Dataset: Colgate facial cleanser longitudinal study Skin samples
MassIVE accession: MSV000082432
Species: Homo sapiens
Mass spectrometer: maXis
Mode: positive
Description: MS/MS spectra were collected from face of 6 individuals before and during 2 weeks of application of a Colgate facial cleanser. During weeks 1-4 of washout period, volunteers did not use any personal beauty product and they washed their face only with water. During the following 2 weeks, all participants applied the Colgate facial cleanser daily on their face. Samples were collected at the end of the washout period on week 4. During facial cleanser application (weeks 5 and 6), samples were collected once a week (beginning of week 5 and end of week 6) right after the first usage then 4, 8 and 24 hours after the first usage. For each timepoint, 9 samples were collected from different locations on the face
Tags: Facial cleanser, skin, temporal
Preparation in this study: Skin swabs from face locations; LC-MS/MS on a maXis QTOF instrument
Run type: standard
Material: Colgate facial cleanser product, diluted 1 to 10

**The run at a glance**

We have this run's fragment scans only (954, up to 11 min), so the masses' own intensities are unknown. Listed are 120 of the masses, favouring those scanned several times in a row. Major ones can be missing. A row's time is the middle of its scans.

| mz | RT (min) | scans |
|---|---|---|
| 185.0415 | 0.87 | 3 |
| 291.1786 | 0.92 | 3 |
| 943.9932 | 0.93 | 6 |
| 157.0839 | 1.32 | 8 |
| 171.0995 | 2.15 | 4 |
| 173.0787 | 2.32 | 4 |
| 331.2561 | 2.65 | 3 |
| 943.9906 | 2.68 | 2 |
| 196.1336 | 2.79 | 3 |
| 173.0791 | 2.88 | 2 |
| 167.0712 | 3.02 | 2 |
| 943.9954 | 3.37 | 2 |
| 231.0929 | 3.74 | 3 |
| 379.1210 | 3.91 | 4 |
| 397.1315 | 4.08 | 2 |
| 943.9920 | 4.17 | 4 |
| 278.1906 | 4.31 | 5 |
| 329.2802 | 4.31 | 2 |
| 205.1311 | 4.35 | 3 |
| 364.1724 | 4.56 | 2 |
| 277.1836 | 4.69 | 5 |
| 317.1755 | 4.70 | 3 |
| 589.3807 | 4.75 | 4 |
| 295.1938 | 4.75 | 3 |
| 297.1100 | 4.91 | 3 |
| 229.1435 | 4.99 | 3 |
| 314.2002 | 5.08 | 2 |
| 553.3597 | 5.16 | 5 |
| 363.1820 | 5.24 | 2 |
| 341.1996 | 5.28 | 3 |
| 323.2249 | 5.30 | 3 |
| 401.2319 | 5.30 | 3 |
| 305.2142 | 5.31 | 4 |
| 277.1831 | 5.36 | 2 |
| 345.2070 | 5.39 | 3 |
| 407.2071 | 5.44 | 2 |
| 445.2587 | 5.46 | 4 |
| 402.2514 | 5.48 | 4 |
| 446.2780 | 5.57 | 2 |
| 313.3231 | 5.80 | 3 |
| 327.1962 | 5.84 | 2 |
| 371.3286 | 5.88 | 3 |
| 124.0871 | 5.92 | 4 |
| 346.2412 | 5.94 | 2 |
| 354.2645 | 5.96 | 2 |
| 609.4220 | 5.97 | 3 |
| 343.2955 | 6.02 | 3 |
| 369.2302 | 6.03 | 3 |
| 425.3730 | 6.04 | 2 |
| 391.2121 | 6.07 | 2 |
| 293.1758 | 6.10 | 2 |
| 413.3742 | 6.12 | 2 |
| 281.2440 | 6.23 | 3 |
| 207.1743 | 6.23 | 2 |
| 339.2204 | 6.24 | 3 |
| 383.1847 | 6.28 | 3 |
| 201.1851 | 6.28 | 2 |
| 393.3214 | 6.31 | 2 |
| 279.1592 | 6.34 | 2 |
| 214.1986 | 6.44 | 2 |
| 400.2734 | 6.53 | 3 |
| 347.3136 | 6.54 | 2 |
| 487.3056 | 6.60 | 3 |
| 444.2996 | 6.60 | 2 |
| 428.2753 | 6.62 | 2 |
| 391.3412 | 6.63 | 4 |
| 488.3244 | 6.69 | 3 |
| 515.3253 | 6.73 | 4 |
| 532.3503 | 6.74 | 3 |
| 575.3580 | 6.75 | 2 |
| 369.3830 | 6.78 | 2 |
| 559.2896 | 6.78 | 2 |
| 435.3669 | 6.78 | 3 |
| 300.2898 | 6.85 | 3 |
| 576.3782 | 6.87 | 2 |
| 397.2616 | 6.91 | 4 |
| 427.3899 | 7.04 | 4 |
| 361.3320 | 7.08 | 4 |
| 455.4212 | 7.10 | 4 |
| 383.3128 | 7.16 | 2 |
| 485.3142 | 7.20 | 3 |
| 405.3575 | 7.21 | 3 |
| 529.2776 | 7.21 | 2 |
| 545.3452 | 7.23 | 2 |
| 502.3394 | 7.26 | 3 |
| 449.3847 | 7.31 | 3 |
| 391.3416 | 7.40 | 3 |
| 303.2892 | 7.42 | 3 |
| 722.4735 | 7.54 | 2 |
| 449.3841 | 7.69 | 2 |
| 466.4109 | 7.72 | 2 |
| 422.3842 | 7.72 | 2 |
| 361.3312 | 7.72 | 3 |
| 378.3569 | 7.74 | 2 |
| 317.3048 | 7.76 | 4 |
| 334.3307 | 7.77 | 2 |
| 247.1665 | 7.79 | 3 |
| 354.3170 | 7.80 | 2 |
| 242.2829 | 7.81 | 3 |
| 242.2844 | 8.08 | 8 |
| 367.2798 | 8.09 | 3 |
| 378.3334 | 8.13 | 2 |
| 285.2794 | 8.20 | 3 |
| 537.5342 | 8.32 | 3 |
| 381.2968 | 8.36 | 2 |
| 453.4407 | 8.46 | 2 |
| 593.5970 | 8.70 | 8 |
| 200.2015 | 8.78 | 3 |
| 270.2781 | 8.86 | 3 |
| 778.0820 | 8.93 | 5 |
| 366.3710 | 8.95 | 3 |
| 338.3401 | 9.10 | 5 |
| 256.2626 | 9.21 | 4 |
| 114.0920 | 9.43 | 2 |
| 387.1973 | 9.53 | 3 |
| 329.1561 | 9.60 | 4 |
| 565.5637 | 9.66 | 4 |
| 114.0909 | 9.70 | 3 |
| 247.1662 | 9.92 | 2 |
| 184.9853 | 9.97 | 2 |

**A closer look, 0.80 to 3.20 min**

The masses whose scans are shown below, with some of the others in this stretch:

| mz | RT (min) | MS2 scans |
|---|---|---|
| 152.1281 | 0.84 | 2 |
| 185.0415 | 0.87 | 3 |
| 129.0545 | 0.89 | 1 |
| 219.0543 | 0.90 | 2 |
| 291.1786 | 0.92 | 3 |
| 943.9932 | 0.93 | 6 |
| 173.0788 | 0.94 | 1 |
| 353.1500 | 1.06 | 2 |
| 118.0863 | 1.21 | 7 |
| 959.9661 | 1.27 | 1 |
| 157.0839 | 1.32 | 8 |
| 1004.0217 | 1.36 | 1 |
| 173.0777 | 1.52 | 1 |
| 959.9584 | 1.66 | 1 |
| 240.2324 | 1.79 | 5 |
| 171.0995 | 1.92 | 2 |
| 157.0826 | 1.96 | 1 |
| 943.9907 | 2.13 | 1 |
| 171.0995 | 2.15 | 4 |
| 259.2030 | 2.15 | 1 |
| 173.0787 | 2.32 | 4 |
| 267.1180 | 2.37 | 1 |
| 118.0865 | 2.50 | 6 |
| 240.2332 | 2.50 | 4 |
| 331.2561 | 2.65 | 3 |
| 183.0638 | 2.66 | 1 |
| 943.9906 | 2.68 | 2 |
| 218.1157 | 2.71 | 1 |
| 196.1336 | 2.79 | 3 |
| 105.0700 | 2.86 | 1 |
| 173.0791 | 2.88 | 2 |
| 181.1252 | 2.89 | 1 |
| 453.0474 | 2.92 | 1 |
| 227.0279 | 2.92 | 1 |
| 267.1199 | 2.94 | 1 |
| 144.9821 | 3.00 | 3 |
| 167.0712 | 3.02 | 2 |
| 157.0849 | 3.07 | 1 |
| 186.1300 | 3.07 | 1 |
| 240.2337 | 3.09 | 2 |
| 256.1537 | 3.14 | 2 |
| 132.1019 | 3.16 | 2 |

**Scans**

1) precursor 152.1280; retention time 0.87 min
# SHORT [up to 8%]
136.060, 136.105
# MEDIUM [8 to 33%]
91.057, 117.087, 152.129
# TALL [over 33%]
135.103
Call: Ion formula probably C6H18NO3+. This scan alone may not settle the call.

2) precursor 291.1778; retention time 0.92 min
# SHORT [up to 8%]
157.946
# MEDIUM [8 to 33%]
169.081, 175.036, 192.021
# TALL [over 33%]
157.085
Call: Ranked ion formulas (unconfirmed): C14H27O6+ 0.09.

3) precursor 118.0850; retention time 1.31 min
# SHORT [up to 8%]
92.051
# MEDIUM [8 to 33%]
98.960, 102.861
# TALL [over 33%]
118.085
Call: Ion formula probably C5H12NO2+. This scan alone may not settle the call.

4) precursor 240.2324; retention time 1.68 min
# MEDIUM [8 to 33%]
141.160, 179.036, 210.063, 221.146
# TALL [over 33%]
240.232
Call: Ion formula probably C15H30NO+. This scan alone may not settle the call.

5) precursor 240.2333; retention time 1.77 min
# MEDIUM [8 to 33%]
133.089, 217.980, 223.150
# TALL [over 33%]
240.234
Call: Ion formula probably C15H30NO+. This scan alone may not settle the call.

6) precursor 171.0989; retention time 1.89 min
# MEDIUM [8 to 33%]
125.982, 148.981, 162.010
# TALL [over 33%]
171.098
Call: Ion formula probably C7H16NaO3+. This scan alone may not settle the call.

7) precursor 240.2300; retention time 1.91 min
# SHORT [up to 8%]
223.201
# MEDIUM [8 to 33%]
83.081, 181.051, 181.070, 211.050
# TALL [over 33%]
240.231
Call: Ion formula probably C15H30NO+. This scan alone may not settle the call.

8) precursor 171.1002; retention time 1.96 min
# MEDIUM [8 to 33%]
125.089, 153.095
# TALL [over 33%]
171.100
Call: Ion formula probably C9H15O3+. This scan alone may not settle the call.

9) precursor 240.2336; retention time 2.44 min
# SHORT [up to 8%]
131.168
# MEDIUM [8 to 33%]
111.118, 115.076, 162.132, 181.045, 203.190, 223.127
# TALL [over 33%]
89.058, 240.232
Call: Ion formula probably C15H30NO+. This scan alone may not settle the call. Much of the strong signal is not assigned to this ion.

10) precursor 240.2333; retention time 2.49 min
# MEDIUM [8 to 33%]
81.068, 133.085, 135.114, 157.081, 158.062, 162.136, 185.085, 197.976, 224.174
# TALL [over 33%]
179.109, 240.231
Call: Ion formula probably C15H30NO+. This scan alone may not settle the call. Much of the strong signal is not assigned to this ion.

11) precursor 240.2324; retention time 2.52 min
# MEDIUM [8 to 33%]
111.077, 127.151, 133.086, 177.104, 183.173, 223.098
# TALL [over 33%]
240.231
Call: Ion formula probably C15H30NO+. This scan alone may not settle the call.

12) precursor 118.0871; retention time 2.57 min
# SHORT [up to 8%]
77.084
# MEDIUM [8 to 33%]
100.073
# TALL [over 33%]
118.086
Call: Ion formula probably C5H12NO2+. This scan alone may not settle the call.

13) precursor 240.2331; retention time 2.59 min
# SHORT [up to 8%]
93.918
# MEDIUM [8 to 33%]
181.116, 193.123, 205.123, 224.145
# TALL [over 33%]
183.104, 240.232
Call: Ion formula probably C15H30NO+. This scan alone may not settle the call.

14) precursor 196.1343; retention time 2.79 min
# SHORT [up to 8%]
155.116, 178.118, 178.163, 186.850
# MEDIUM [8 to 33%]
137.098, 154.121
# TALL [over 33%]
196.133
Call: Composition C11H18NO2+; not identified further.

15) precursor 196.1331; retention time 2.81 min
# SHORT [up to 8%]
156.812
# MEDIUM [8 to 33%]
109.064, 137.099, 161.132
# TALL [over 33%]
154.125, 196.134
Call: Composition C11H18NO2+; not identified further. This scan alone may not settle the call.

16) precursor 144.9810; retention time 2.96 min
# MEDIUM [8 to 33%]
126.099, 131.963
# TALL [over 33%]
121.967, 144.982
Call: Ion formula probably C2H7ClO3P+. This scan alone may not settle the call. Much of the strong signal is not assigned to this ion.

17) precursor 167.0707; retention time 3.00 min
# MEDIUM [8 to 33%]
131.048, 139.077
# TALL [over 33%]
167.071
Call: Ion formula probably C9H11O3+. May be an in-source fragment. Confidence 0.83.
Peaks: 167.071 C9H11O3+ (precursor); 131.048 C9H7O+ (2 H2O lost)

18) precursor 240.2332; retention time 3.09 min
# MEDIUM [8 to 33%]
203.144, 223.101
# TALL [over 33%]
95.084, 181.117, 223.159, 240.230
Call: Ion formula probably C15H30NO+. This scan alone may not settle the call. Much of the strong signal is not assigned to this ion.

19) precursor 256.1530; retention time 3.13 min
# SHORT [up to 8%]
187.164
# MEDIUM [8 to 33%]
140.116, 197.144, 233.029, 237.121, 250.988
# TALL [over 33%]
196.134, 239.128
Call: Ion formula probably C13H22NO4+. Confidence 0.65.
Peaks: 239.128 C13H19O4+ (NH3 lost); 196.134 C11H18NO2+ (C2H4O2 lost)

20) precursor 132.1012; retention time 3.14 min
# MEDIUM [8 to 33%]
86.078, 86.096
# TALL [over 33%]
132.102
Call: C6H14NO2+; most likely C6H13NO2 as [M+H]+. No structure assigned. Confidence 0.91. Likely class: Carboxylic acids and derivatives. This scan alone may not settle the call.
Peaks: 132.102 C6H14NO2+ (precursor); 86.096 C5H12N+ (CH2O2 lost)
Possible structures for C6H13NO2 [M+H]+ (probability): Leucine, CC(C)CC(N)C(=O)O: 0.41; Isoleucine, CCC(C)C(N)C(=O)O: 0.09; something else: 0.50

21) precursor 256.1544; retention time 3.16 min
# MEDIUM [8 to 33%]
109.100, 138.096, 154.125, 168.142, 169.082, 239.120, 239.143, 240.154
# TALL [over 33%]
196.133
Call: Ion formula probably C13H22NO4+. Confidence 0.72.
Peaks: 196.133 C11H18NO2+ (C2H4O2 lost); 109.100 C8H13+
Possible structures for C13H21NO4 [M+H]+ (probability): CCC(C)(C)C(=O)C(=O)N1CCCC1C(=O)OC: 0.16; CC(=O)OC1CCC(OC(C)=O)C2CCC1N2C: 0.11; COC(=O)C1CC(O)C2CCC(C(C)C)C(=O)N12: 0.09; something else: 0.64

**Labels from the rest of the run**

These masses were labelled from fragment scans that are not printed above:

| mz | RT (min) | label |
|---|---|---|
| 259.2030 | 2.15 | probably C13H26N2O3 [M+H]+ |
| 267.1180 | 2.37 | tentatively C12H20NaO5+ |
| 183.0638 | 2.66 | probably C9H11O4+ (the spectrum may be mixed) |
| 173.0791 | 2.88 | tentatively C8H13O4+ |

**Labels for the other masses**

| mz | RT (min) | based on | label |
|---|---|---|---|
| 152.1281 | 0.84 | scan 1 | tentatively C6H18NO3+ |
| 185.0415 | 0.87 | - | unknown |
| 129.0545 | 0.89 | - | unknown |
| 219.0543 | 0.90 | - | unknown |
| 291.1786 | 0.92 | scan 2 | unknown |
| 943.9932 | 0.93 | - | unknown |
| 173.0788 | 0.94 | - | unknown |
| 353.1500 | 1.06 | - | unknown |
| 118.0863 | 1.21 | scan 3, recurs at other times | tentatively C5H12NO2+ (perhaps background, or a peak's tail) |
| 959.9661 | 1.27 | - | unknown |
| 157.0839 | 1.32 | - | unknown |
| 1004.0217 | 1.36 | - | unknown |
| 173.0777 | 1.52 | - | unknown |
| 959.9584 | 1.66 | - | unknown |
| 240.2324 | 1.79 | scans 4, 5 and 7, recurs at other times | tentatively C15H30NO+ (perhaps background, or a peak's tail) |
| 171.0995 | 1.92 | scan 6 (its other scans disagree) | tentatively C7H16NaO3+ |
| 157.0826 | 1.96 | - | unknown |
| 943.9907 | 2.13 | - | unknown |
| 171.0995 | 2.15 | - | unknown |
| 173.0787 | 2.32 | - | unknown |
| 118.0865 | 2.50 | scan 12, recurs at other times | tentatively C5H12NO2+ (perhaps background, or a peak's tail) |
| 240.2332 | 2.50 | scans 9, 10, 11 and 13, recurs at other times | tentatively C15H30NO+ (the spectrum may be mixed) (perhaps background, or a peak's tail) |
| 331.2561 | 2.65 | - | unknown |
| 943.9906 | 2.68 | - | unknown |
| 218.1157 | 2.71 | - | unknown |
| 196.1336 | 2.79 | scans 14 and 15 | probably C11H18NO2+ |
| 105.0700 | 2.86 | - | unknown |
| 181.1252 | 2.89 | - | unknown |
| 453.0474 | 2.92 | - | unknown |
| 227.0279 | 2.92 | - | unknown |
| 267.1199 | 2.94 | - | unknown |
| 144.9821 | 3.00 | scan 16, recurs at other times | tentatively C2H7ClO3P+ (the spectrum may be mixed) (perhaps background, or a peak's tail) |
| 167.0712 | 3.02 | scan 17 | tentatively C9H11O3+ |
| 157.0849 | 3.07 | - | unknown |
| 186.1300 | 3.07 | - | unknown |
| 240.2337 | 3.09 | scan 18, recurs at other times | tentatively C15H30NO+ (the spectrum may be mixed) (perhaps background, or a peak's tail) |
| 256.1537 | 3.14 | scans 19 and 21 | tentatively C13H22NO4+ |
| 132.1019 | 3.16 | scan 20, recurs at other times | probably C6H13NO2 [M+H]+ (perhaps background, or a peak's tail) |